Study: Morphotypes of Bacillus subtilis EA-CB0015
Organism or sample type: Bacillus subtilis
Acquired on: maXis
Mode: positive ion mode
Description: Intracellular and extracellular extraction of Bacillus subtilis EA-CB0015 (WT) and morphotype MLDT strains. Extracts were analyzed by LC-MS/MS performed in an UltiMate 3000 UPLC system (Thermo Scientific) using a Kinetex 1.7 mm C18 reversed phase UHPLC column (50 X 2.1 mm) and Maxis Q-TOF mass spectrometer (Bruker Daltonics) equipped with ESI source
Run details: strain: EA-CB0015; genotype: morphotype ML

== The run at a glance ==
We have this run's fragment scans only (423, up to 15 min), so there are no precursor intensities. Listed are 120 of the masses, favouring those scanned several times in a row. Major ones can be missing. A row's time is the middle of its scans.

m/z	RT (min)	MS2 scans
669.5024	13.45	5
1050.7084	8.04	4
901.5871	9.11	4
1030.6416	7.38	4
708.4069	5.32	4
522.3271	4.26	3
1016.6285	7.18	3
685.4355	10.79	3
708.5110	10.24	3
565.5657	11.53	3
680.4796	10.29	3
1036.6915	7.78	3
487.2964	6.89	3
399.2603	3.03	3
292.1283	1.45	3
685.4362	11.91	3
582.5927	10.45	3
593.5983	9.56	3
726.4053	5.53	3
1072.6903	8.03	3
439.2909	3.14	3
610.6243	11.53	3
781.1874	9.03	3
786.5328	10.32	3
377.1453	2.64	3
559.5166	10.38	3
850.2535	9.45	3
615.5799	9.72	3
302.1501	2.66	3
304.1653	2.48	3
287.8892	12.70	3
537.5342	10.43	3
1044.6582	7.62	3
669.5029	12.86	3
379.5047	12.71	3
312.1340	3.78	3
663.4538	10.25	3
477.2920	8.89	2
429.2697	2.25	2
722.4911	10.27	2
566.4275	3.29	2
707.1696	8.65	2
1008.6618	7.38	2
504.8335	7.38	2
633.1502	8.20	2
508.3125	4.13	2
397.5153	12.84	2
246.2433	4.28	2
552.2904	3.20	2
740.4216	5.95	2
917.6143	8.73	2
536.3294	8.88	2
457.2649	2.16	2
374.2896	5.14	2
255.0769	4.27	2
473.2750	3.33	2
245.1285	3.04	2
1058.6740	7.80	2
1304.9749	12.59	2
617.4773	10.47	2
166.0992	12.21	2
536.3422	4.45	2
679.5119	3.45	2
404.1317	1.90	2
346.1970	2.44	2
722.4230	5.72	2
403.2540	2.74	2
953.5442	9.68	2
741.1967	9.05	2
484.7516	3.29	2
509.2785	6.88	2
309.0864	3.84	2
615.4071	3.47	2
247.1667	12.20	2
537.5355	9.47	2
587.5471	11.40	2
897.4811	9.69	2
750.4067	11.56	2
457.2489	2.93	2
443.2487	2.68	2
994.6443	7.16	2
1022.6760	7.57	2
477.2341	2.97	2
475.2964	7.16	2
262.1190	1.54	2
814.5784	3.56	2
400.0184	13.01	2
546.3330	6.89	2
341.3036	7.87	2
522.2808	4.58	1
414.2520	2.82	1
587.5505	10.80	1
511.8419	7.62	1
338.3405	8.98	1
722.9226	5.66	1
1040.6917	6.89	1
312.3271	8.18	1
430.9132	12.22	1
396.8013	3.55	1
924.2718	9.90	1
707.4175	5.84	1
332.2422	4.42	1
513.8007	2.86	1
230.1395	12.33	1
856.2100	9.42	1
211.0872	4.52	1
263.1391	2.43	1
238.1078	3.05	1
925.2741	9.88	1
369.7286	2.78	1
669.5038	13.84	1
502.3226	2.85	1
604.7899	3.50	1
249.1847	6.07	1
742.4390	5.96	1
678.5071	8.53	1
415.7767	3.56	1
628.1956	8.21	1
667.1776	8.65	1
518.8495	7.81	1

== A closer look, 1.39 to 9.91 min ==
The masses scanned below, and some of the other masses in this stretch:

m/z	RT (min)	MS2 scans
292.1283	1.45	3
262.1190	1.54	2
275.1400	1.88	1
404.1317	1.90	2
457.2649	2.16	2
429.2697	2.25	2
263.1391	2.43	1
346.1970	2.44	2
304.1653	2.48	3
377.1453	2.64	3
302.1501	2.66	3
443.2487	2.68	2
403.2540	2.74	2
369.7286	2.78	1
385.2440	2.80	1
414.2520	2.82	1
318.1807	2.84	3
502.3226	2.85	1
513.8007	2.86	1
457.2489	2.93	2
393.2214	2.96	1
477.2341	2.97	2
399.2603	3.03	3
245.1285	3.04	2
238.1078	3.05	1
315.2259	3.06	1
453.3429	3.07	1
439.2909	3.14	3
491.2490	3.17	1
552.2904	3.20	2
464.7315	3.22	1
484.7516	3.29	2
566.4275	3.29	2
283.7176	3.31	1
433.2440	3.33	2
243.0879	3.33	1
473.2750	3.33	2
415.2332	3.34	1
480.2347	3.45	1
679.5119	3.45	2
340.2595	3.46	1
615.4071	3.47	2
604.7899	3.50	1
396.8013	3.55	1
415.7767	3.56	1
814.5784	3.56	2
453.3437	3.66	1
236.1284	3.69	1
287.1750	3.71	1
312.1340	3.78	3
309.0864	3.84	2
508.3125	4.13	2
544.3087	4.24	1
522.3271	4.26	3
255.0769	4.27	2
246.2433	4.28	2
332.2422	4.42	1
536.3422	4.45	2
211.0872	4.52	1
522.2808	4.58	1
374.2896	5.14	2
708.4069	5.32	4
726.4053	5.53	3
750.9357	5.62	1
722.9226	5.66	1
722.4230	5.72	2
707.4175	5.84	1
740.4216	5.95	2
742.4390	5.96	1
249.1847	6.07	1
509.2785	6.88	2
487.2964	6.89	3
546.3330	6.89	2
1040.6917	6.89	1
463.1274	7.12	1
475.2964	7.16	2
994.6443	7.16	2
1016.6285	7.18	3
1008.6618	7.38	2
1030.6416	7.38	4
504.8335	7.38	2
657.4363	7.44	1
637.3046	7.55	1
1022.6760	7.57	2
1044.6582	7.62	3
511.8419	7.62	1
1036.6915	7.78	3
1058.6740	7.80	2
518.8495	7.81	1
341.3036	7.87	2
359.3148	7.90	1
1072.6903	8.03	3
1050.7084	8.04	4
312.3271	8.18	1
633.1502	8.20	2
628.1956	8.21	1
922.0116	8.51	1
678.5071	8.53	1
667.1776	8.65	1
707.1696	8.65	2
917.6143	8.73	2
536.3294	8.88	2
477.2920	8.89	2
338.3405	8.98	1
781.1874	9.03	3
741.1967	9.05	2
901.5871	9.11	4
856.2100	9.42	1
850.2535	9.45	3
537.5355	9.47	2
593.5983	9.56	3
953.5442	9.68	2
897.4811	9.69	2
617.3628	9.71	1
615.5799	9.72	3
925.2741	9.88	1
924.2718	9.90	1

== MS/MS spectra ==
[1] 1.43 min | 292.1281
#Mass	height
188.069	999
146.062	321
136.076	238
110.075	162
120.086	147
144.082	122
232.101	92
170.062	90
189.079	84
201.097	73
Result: Fragments: 188.069 C11H10NO2+, 146.062 C9H8NO+, 144.082 C10H10N+, 136.076 C8H10NO+. Ion C14H18N3O4+, likely [M+H]+ of C14H17N3O4; structure open.
Candidates for C14H17N3O4 [M+H]+, with the chance of each: NC(CO)C(=O)NC(Cc1c[nH]c2ccccc12)C(=O)O, p=0.10; other, p=0.90

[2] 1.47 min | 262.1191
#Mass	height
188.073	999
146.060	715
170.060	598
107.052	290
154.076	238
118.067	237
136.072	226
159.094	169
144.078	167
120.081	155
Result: Peaks explained: 170.060 C11H8NO+, 146.060 C9H8NO+, 144.078 C5H10N3O2+, 136.072 C3H10N3O3+, 120.081 C8H10N+. Ion formula C13H16N3O3+; adduct and structure open. Likely class: Carboxylic acids and derivatives.

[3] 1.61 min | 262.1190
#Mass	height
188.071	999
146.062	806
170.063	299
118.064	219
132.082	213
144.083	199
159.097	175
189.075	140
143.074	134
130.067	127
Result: Fragment formulas: 188.071 C11H10NO2+, 146.062 C9H8NO+, 132.082 C9H10N+, 118.064 C8H8N+. Tentatively Glycyl-tryptophan, NCC(=O)NC(Cc1c[nH]c2ccccc12)C(=O)O or a related isomer (C13H15N3O3, [M+H]+). Likely class: Carboxylic acids and derivatives.

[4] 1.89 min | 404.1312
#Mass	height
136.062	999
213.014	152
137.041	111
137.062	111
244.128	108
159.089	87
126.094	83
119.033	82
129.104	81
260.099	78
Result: Ion C14H23N5O7P+, likely [M+H]+ of C14H22N5O7P; structure open. A better scan would help confirm this.
Candidates for C14H22N5O7P [M+H]+, with the chance of each: B-Factor, CCCCOP(=O)(O)OC1C(CO)OC(n2cnc3c(N)ncnc32)C1O, p=0.25; CCOP(=O)(OCC)OCC1OC(n2cnc3c(N)ncnc32)C(O)C1O, p=0.07; CCCCOP(=O)(O)OCC1OC(n2cnc3c(N)ncnc32)C(O)C1O, p=0.03; other, p=0.65

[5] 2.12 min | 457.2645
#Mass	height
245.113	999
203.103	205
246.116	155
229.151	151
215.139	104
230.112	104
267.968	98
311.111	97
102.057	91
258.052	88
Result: Ion C21H37N4O7+, likely [M+H]+ of C21H36N4O7; structure open. A better scan would help confirm this.

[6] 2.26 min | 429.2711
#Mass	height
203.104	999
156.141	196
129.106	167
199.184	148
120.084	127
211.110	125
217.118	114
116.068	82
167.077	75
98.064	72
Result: Ion C20H37N4O6+, likely [M+H]+ of C20H36N4O6; structure open. A better scan would help confirm this.

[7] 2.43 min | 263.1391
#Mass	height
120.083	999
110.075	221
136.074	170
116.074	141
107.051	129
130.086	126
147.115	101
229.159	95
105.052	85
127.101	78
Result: Fragments: 147.115 C6H15N2O2+, 130.086 C6H12NO2+. Tentative composition C14H19N2O3+. Some main peaks are unassigned, so the spectrum may be mixed.

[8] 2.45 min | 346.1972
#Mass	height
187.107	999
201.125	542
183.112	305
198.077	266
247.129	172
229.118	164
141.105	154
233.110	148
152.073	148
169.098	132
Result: Fragment formulas: 247.129 C10H19N2O5+, 229.118 C10H17N2O4+, 201.125 C9H17N2O3+, 198.077 C9H12NO4+, 187.107 C8H15N2O3+, 183.112 C9H15N2O2+. Tentative composition C15H28N3O6+.
Candidates for C15H27N3O6 [M+H]+, with the chance of each: Leu-Asp-Val, CC(C)CC(N)C(=O)NC(CC(=O)O)C(=O)NC(C(=O)O)C(C)C, p=0.19; Val-Asp-Ile, CCC(C)C(NC(=O)C(CC(=O)O)NC(=O)C(N)C(C)C)C(=O)O, p=0.12; Ile-Asp-Val, CCC(C)C(N)C(=O)NC(CC(=O)O)C(=O)NC(C(=O)O)C(C)C, p=0.05; Val-Asp-Leu, CC(C)CC(NC(=O)C(CC(=O)O)NC(=O)C(N)C(C)C)C(=O)O, p=0.03; other, p=0.61

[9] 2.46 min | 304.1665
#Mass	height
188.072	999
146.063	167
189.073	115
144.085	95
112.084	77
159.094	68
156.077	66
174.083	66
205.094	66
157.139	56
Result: Tentatively Val-trp, CC(C)C(N)C(=O)NC(Cc1c[nH]c2ccccc12)C(=O)O or a related isomer (C16H21N3O3, [M+H]+). A better scan would help confirm this.

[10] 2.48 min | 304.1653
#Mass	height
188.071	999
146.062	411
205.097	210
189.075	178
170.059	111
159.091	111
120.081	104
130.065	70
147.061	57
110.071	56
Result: Assigned ions: 205.097 C11H13N2O2+, 188.071 C11H10NO2+, 159.091 C10H11N2+, 146.062 C9H8NO+. Tentatively Val-trp, CC(C)C(N)C(=O)NC(Cc1c[nH]c2ccccc12)C(=O)O or a related isomer (C16H21N3O3, [M+H]+). Likely class: Carboxylic acids and derivatives.

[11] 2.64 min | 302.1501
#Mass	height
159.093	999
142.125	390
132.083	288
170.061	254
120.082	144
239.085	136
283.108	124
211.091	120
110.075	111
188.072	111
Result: Assigned product ions: 170.061 C11H8NO+, 159.093 C10H11N2+. Ion C16H20N3O3+, likely [M+H]+ of C16H19N3O3; structure open.
Candidates for C16H19N3O3 [M+H]+, with the chance of each: trp-pro, NC(Cc1c[nH]c2ccccc12)C(=O)N1CCCC1C(=O)O, p=0.22; prolyltryptophan, O=C(O)C(Cc1c[nH]c2ccccc12)NC(=O)C1CCCN1, p=0.06; other, p=0.72

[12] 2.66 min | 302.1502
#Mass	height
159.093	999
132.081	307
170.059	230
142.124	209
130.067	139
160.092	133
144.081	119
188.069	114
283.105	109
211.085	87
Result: Assigned ions: 170.059 C11H8NO+, 159.093 C10H11N2+, 144.081 C10H10N+, 142.124 C8H16NO+, 132.081 C9H10N+, 130.067 C9H8N+. Tentatively trp-pro, NC(Cc1c[nH]c2ccccc12)C(=O)N1CCCC1C(=O)O or a related isomer (C16H19N3O3, [M+H]+).

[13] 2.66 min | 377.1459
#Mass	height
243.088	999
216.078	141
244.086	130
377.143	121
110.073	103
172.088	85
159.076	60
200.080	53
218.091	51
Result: Assigned product ions: 244.086 C16H10N3+, 216.078 C11H10N3O2+, 172.088 C10H10N3+, 159.076 C6H11N2O3+. Likely Riboflavin, Cc1cc2nc3c(=O)[nH]c(=O)nc-3n(CC(O)C(O)C(O)CO)c2cc1C (C17H20N4O6, [M+H]+).
Candidates for C17H20N4O6 [M+H]+, with the chance of each: Riboflavin, Cc1cc2nc3c(=O)[nH]c(=O)nc-3n(CC(O)C(O)C(O)CO)c2cc1C, p=0.89; other, p=0.11

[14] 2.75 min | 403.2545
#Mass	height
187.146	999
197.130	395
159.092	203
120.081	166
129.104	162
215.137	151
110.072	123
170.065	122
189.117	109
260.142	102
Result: Ion C18H35N4O6+, likely [M+H]+ of C18H34N4O6; structure open. A better scan would help confirm this.

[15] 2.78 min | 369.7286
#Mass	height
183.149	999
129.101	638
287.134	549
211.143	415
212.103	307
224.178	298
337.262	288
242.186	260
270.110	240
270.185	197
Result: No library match. No confident formula.

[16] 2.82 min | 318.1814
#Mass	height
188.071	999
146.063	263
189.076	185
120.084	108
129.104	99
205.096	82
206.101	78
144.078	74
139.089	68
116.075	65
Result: Tentative composition C17H24N3O3+.

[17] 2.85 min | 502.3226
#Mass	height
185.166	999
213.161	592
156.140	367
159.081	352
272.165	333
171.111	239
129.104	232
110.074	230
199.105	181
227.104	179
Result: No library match. No confident formula. By mass alone: 156.140 C9H18NO+.

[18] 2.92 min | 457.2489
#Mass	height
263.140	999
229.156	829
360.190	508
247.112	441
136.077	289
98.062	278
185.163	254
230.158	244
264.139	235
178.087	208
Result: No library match. No confident formula.

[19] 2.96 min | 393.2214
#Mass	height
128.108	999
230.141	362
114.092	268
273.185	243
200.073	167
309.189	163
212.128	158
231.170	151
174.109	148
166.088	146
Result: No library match. No confident formula. Neutral losses: C6H10O5 to 231.170.

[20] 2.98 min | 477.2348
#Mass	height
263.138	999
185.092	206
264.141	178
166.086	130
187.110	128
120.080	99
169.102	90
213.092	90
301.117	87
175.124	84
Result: Tentative composition C23H33N4O7+. A better scan would help confirm this.

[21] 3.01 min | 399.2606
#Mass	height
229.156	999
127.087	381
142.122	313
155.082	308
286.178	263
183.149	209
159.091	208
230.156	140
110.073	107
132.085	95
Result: Fragment formulas: 286.178 C13H24N3O4+, 229.156 C11H21N2O3+, 183.149 C10H19N2O+, 155.082 C7H11N2O2+, 142.122 C8H16NO+, 127.087 C6H11N2O+. Ion C19H35N4O5+, likely [M+H]+ of C19H34N4O5; structure open.
Candidates for C19H34N4O5 [M+H]+, with the chance of each: CCC(C)C(NC(=O)C1CCCN1C(=O)C(NC(=O)C(C)N)C(C)C)C(=O)O, p=0.15; CCC(C)C(N)C(=O)N1CCCC1C(=O)NCC(=O)NC(C(=O)O)C(C)CC, p=0.07; CCC(C)C(N)C(=O)NCC(=O)N1CCCC1C(=O)NC(C(=O)O)C(C)CC (in silico), p=0.05; other, p=0.73

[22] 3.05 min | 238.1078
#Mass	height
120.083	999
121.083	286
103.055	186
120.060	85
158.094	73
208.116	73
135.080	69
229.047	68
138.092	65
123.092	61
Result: Ion formula C12H16NO4+; adduct and structure open. A better scan would help confirm this. Some main peaks are unassigned, so the spectrum may be mixed.

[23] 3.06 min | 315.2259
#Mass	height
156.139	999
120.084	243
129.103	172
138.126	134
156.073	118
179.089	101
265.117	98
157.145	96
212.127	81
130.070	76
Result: Tentative composition C16H31N2O4+. A better scan would help confirm this.

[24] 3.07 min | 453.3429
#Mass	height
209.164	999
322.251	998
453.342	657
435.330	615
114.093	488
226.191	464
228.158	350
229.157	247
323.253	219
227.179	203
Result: Ion formula C24H45N4O4+; adduct and structure open. A better scan would help confirm this.

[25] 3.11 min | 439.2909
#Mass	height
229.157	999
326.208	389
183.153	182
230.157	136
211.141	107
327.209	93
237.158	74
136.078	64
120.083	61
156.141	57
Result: Fragment formulas: 326.208 C16H28N3O4+, 229.157 C11H21N2O3+, 211.141 C6H19N4O4+, 120.083 C8H10N+. Tentative composition C22H39N4O5+.
Candidates for C22H38N4O5 [M+H]+, with the chance of each: CC(C)CC(N)C(=O)N1CCCC1C(=O)N1CCCC1C(=O)NC(CC(C)C)C(=O)O, p=0.05; CCC(C)C(N)C(=O)N1CCCC1C(=O)N1CCCC1C(=O)NC(C(=O)O)C(C)CC (in silico), p=0.05; CCC(C)C(NC(=O)C1CCCN1C(=O)C(NC(=O)C1CCCN1)C(C)CC)C(=O)O (in silico), p=0.03; other, p=0.87

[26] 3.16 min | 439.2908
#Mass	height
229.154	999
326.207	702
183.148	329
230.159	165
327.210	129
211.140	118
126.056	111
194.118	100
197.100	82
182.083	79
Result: Fragments: 326.207 C16H28N3O4+, 229.154 C11H21N2O3+, 211.140 C6H19N4O4+, 183.148 C10H19N2O+. Tentative composition C22H39N4O5+.
Candidates for C22H38N4O5 [M+H]+, with the chance of each: CC(C)CC(N)C(=O)N1CCCC1C(=O)N1CCCC1C(=O)NC(CC(C)C)C(=O)O, p=0.07; CCC(C)C(N)C(=O)N1CCCC1C(=O)N1CCCC1C(=O)NC(C(=O)O)C(C)CC (in silico), p=0.05; CCC(C)C(N)C(=O)N1CCCC1C(=O)N1CCCC1C(=O)NC(CC(C)C)C(=O)O (in silico), p=0.04; other, p=0.84

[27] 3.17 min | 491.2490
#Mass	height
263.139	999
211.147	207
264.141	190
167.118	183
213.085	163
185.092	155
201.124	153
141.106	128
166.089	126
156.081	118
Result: Tentative composition C24H35N4O7+. This spectrum alone may not be enough to confirm it.
Candidates for C24H34N4O7 [M+H]+, with the chance of each: CCC(C)C(NC(=O)C(N)CC(=O)O)C(=O)N1CCCC1C(=O)NC(Cc1ccccc1)C(=O)O, p=0.11; CC(C)C(NC(=O)C(N)CCC(=O)O)C(=O)N1CCCC1C(=O)NC(Cc1ccccc1)C(=O)O (in silico), p=0.04; other, p=0.85

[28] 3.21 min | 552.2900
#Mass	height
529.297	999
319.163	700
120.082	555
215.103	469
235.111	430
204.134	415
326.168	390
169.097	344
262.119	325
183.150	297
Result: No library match. No confident formula. By mass alone: 120.082 C8H10N+.

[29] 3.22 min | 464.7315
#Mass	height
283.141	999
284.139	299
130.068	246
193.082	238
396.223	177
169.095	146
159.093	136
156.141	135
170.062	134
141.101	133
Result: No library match. No confident formula.

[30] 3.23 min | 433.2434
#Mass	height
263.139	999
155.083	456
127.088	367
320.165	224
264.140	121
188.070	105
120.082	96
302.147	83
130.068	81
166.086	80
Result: Tentative composition C22H33N4O5+. A better scan would help confirm this.
Candidates for C22H32N4O5 [M+H]+, with the chance of each: CC(N)C(=O)NC(C(=O)N1CCCC1C(=O)NC(Cc1ccccc1)C(=O)O)C(C)C, p=0.15; CCC(C)C(N)C(=O)NCC(=O)N1CCCC1C(=O)NC(Cc1ccccc1)C(=O)O (in silico), p=0.04; other, p=0.81

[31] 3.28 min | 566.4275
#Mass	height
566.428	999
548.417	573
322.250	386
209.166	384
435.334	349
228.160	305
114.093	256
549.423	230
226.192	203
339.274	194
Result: Assigned ions: 548.417 C30H54N5O4+, 322.250 C18H32N3O2+. [M+H]+ of C30H55N5O5; best candidate, uncertain: O=C1CCCCCNC(=O)CCCCCNC(=O)CCCCCNC(=O)CCCCCNC(=O)CCCCCN1.
Candidates for C30H55N5O5 [M+H]+, with the chance of each: O=C1CCCCCNC(=O)CCCCCNC(=O)CCCCCNC(=O)CCCCCNC(=O)CCCCCN1, p=0.56; other, p=0.44

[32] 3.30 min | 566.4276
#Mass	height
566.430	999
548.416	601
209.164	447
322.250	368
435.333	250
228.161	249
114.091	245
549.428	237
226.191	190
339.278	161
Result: Ion C30H56N5O5+, likely [M+H]+ of C30H55N5O5; structure open.
Candidates for C30H55N5O5 [M+H]+, with the chance of each: O=C1CCCCCNC(=O)CCCCCNC(=O)CCCCCNC(=O)CCCCCNC(=O)CCCCCN1, p=0.45; other, p=0.55

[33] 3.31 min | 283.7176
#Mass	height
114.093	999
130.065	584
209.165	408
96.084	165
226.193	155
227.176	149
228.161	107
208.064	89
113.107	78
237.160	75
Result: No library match. No confident formula.

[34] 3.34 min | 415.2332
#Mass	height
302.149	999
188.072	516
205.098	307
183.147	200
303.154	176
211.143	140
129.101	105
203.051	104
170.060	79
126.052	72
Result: Assigned ions: 302.149 C16H20N3O3+, 205.098 C11H13N2O2+, 188.072 C11H10NO2+. Tentatively CCC(C)C(N)C(=O)N1CCCC1C(=O)NC(Cc1c[nH]c2ccccc12)C(=O)O or a related isomer (C22H30N4O4, [M+H]+). Likely class: Carboxylic acids and derivatives.
Candidates for C22H30N4O4 [M+H]+, with the chance of each: CCC(C)C(N)C(=O)N1CCCC1C(=O)NC(Cc1c[nH]c2ccccc12)C(=O)O, p=0.23; CC(C)CC(N)C(=O)N1CCCC1C(=O)NC(Cc1c[nH]c2ccccc12)C(=O)O, p=0.16; other, p=0.61

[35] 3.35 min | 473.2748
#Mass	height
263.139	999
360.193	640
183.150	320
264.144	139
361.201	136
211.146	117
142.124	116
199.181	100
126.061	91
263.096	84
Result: Fragments: 360.193 C19H26N3O4+, 263.139 C14H19N2O3+. Tentative composition C25H37N4O5+.

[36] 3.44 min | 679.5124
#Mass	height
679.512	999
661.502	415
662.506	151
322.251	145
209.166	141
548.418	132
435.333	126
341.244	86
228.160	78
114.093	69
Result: Assigned ions: 661.502 C36H65N6O5+, 322.251 C18H32N3O2+, 209.166 C12H21N2O+. Tentative composition C36H67N6O6+.

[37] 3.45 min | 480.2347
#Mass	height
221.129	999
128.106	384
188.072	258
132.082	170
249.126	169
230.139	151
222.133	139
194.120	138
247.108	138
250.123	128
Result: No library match. No confident formula. By mass alone: 132.082 C9H10N+.

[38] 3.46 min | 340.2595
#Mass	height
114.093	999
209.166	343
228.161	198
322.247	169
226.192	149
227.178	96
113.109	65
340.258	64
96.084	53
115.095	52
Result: Fragment formulas: 322.247 C18H32N3O2+, 228.161 C12H22NO3+, 209.166 C12H21N2O+, 114.093 C6H12NO+. Likely O=C1CCCCCNC(=O)CCCCCNC(=O)CCCCCN1 (C18H33N3O3, [M+H]+).
Candidates for C18H33N3O3 [M+H]+, with the chance of each: O=C1CCCCCNC(=O)CCCCCNC(=O)CCCCCN1, p=0.72; other, p=0.28

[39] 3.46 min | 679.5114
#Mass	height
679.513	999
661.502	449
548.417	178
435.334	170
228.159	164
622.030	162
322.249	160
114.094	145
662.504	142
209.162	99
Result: Fragment formulas: 661.502 C36H65N6O5+, 548.417 C30H54N5O4+. Tentative composition C36H67N6O6+.

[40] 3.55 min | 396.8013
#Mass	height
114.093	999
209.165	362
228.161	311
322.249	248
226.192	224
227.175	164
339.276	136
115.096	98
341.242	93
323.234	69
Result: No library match. No confident formula. By mass alone: 114.093 C6H12NO+.

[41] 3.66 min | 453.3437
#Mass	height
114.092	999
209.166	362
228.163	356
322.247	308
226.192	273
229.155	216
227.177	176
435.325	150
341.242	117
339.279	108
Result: Assigned product ions: 322.247 C18H32N3O2+, 209.166 C12H21N2O+, 114.092 C6H12NO+. Tentative composition C24H45N4O4+.

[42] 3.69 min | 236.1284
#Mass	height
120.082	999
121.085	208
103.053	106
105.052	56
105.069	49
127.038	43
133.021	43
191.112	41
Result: Peaks explained: 120.082 C8H10N+, 103.053 C8H7+. [M+H]+ of C13H17NO3; best candidate, uncertain: Phe-C4:0, CCCC(=O)NC(Cc1ccccc1)C(=O)O.
Candidates for C13H17NO3 [M+H]+, with the chance of each: Phe-C4:0, CCCC(=O)NC(Cc1ccccc1)C(=O)O, p=0.56; 2-(2-methylpropanoylamino)-3-phenylpropanoic acid, CC(C)C(=O)NC(Cc1ccccc1)C(=O)O, p=0.06; other, p=0.38

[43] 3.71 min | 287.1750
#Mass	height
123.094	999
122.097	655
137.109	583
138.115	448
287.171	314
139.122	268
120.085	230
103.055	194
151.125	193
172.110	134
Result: Fragments: 139.122 C8H15N2+, 137.109 C8H13N2+, 122.097 C8H12N+, 103.055 C8H7+. Ion C17H23N2O2+, likely [M+H]+ of C17H22N2O2; structure open. Likely class: Carboxylic acids and derivatives.

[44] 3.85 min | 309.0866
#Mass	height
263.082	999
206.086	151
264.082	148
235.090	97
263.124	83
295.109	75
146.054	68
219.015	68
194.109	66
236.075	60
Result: Ion C17H13N2O4+, likely [M+H]+ of C17H12N2O4; structure open.
Candidates for C17H12N2O4 [M+H]+, with the chance of each: Flazin, O=C(O)c1cc2c([nH]c3ccccc32)c(-c2ccc(CO)o2)n1, p=0.47; O=C(O)CN1C(=O)c2ccccc2N2C(=O)c3ccccc3C12, p=0.09; other, p=0.44

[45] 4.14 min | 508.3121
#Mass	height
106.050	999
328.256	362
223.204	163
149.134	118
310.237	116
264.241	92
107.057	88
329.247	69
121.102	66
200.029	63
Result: Tentative composition C24H46NO10+. A better scan would help confirm this.
Candidates for C24H45NO10 [M+H]+, with the chance of each: Broussonetine A, O=C(CCCO)CCCCCCCCCC1NC(CO)C(O)C1OC1OC(CO)C(O)C(O)C1O, p=0.14; Broussonetine B, O=C(CCCCO)CCCCCCCCC1NC(CO)C(O)C1OC1OC(CO)C(O)C(O)C1O, p=0.13; O=C(O)CC(CCCCCCCCCC1CCC(O)C(CO)N1)OC1OC(CO)C(O)C(O)C1O, p=0.03; other, p=0.70

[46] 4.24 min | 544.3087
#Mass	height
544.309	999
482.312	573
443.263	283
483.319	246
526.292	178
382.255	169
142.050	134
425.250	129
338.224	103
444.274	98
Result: Ion C25H47NNaO10+, likely [M+Na]+ of C25H47NO10; structure open. This ion alone may not settle the call.

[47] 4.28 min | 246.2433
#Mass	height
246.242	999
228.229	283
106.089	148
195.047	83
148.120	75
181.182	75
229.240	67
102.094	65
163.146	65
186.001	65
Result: Tentative composition C14H32NO2+. A better scan would help confirm this.

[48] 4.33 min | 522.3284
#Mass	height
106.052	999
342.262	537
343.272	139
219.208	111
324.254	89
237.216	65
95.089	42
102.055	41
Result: Appears at about the same time as scan 46, and together they fit one molecule, C25H47NO10, as [M+Na]+ there and [M+H]+ here. The ion is then C25H48NO10+.

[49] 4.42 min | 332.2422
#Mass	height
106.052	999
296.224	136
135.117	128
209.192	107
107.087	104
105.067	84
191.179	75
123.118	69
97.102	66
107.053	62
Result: Fragment formulas: 296.224 C17H30NO3+, 209.192 C14H25O+, 135.117 C10H15+. Ion C17H34NO5+, likely [M+H]+ of C17H33NO5; structure open. Some main peaks are unassigned, so the spectrum may be mixed.

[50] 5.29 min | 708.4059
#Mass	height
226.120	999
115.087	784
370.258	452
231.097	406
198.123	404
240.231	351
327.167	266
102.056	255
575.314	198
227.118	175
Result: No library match. No confident formula. By mass alone: 115.087 C5H11N2O+, 102.056 C4H8NO2+.

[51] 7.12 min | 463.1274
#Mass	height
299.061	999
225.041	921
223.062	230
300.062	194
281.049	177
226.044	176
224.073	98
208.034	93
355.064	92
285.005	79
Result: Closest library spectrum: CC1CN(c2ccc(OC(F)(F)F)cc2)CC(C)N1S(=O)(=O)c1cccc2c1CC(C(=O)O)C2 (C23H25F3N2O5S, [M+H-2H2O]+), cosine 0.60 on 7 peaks; too weak to name it. No confident formula.

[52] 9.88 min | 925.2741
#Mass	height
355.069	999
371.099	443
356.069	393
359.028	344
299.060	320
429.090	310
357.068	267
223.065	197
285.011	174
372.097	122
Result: Reads as siloxane background ion.

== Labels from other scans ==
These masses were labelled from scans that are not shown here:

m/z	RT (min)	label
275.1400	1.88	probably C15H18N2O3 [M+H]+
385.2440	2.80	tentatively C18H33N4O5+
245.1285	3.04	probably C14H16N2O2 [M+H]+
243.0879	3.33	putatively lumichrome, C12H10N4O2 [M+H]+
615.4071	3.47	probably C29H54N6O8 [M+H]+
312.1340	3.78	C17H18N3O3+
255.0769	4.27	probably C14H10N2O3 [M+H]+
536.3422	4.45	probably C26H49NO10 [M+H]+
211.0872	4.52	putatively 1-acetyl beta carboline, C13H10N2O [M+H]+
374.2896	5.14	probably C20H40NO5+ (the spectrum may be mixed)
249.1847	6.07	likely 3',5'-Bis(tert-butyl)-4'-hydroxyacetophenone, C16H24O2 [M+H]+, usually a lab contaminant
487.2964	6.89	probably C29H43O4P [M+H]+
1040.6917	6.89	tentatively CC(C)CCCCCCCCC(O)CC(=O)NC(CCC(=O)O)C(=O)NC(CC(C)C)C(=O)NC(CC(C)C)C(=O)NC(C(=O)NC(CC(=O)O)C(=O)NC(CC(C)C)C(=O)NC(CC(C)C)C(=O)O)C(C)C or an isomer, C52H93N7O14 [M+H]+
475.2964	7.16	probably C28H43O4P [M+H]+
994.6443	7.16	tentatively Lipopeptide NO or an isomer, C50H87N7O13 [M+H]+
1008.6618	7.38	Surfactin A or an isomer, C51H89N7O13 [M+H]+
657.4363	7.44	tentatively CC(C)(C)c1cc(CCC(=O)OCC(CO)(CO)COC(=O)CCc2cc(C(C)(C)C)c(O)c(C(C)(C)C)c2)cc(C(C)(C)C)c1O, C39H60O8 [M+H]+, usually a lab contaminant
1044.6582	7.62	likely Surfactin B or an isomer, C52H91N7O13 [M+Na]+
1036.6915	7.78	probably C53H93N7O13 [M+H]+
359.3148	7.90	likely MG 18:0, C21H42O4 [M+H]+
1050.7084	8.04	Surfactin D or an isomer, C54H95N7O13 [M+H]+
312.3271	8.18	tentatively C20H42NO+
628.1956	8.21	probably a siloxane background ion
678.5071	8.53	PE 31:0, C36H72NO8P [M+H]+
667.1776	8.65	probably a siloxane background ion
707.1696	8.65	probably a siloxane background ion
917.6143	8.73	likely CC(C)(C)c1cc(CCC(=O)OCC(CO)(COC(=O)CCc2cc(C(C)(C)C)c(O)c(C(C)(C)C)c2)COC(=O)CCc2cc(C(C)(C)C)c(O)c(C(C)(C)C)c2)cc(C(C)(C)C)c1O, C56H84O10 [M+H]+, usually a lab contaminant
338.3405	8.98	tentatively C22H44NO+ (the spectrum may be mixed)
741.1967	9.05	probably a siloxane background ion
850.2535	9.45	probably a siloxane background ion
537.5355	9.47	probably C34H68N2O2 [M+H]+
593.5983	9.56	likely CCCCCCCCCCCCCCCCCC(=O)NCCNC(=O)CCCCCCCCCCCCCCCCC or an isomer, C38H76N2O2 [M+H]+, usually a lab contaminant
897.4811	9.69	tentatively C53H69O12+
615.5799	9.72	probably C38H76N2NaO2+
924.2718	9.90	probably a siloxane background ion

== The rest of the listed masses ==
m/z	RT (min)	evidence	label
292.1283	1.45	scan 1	probably C14H17N3O4 [M+H]+
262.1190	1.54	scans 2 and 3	tentatively Glycyl-tryptophan or an isomer, C13H15N3O3 [M+H]+
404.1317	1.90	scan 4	probably C14H22N5O7P [M+H]+
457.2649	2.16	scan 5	probably C21H36N4O7 [M+H]+
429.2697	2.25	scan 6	probably C20H36N4O6 [M+H]+
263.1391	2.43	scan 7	tentatively C14H19N2O3+ (the spectrum may be mixed)
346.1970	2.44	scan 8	tentatively C15H28N3O6+
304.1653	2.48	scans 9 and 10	tentatively Val-trp or an isomer, C16H21N3O3 [M+H]+
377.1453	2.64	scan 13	likely Riboflavin, C17H20N4O6 [M+H]+
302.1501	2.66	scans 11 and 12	tentatively trp-pro or an isomer, C16H19N3O3 [M+H]+
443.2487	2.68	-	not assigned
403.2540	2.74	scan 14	probably C18H34N4O6 [M+H]+
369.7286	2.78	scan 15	not assigned
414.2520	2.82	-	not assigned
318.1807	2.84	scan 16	tentatively C17H24N3O3+
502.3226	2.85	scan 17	not assigned
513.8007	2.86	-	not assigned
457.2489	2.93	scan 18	not assigned
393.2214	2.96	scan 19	not assigned
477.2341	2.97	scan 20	tentatively C23H33N4O7+
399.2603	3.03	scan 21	probably C19H34N4O5 [M+H]+
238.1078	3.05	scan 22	probably C12H16NO4+ (the spectrum may be mixed)
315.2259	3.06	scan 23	tentatively C16H31N2O4+
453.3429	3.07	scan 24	probably C24H45N4O4+
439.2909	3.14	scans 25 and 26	tentatively C22H39N4O5+
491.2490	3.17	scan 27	tentatively C24H35N4O7+
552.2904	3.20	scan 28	not assigned
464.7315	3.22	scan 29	not assigned
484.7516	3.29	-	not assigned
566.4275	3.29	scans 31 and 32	tentatively O=C1CCCCCNC(=O)CCCCCNC(=O)CCCCCNC(=O)CCCCCNC(=O)CCCCCN1, C30H55N5O5 [M+H]+, usually a lab contaminant
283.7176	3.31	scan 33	not assigned
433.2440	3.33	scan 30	tentatively C22H33N4O5+
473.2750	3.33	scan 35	tentatively C25H37N4O5+
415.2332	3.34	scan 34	tentatively CCC(C)C(N)C(=O)N1CCCC1C(=O)NC(Cc1c[nH]c2ccccc12)C(=O)O or an isomer, C22H30N4O4 [M+H]+
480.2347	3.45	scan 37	not assigned
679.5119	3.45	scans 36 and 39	tentatively C36H67N6O6+
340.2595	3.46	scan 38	likely O=C1CCCCCNC(=O)CCCCCNC(=O)CCCCCN1, C18H33N3O3 [M+H]+, usually a lab contaminant
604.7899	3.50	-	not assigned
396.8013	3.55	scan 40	not assigned
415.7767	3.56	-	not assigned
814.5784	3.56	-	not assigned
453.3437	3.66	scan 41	tentatively C24H45N4O4+
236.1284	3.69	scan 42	tentatively Phe-C4:0, C13H17NO3 [M+H]+
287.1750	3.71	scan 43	probably C17H22N2O2 [M+H]+
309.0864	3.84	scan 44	probably C17H12N2O4 [M+H]+
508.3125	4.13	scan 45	tentatively C24H46NO10+
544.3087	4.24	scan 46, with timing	probably [M+Na]+ of the molecule that gives 522.3271 (C25H47NO10)
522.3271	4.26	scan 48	probably C25H47NO10 [M+H]+
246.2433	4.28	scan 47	tentatively C14H32NO2+
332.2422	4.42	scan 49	probably C17H33NO5 [M+H]+ (the spectrum may be mixed)
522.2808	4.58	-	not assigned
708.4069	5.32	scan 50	not assigned
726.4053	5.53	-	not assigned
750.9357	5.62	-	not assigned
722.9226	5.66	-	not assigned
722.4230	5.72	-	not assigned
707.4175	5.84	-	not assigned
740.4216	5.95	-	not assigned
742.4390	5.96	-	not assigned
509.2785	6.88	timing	probably [M+Na]+ of the molecule that gives 487.2964 (C29H43O4P)
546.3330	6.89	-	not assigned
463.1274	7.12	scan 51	not assigned
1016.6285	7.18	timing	probably [M+Na]+ of the molecule that gives 994.6443 (tentatively Lipopeptide NO or an isomer)
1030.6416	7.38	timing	probably [M+Na]+ of the molecule that gives 1008.6618 (Surfactin A or an isomer)
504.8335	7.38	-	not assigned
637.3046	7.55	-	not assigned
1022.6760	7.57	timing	probably [M+H]+ of the molecule that gives 1044.6582 (likely Surfactin B or an isomer)
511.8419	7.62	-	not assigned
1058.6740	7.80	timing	probably [M+Na]+ of the molecule that gives 1036.6915 (C53H93N7O13)
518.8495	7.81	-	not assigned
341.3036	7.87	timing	probably [M+H-H2O]+ of the molecule that gives 359.3148 (likely MG 18:0)
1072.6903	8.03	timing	probably [M+Na]+ of the molecule that gives 1050.7084 (Surfactin D or an isomer)
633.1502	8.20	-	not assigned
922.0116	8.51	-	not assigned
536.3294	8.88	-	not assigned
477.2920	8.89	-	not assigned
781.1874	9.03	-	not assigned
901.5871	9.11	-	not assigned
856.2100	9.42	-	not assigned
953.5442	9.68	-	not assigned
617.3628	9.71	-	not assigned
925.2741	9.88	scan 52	probably a siloxane background ion

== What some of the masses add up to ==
- At 4.26 min, 2 masses probably come from one molecule, C25H47NO10: 522.3271 [M+H]+ and 544.3087 [M+Na]+.
- At 6.89 min, 2 masses probably come from one molecule, C29H43O4P: 487.2964 [M+H]+ and 509.2785 [M+Na]+.
- At 7.16 min, 2 masses probably come from one molecule, tentatively Lipopeptide NO or an isomer (C50H87N7O13): 994.6443 [M+H]+ and 1016.6285 [M+Na]+.
- At 7.38 min, 2 masses probably come from one molecule, Surfactin A or an isomer (C51H89N7O13): 1008.6618 [M+H]+ and 1030.6416 [M+Na]+.
- At 7.62 min, 2 masses probably come from one molecule, likely Surfactin B or an isomer (C52H91N7O13): 1044.6582 [M+Na]+ and 1022.6760 [M+H]+.
- At 7.78 min, 2 masses probably come from one molecule, C53H93N7O13: 1036.6915 [M+H]+ and 1058.6740 [M+Na]+.
- At 7.90 min, 2 masses probably come from one molecule, likely MG 18:0 (C21H42O4): 359.3148 [M+H]+ and 341.3036 [M+H-H2O]+.
- At 8.04 min, 2 masses probably come from one molecule, Surfactin D or an isomer (C54H95N7O13): 1050.7084 [M+H]+ and 1072.6903 [M+Na]+.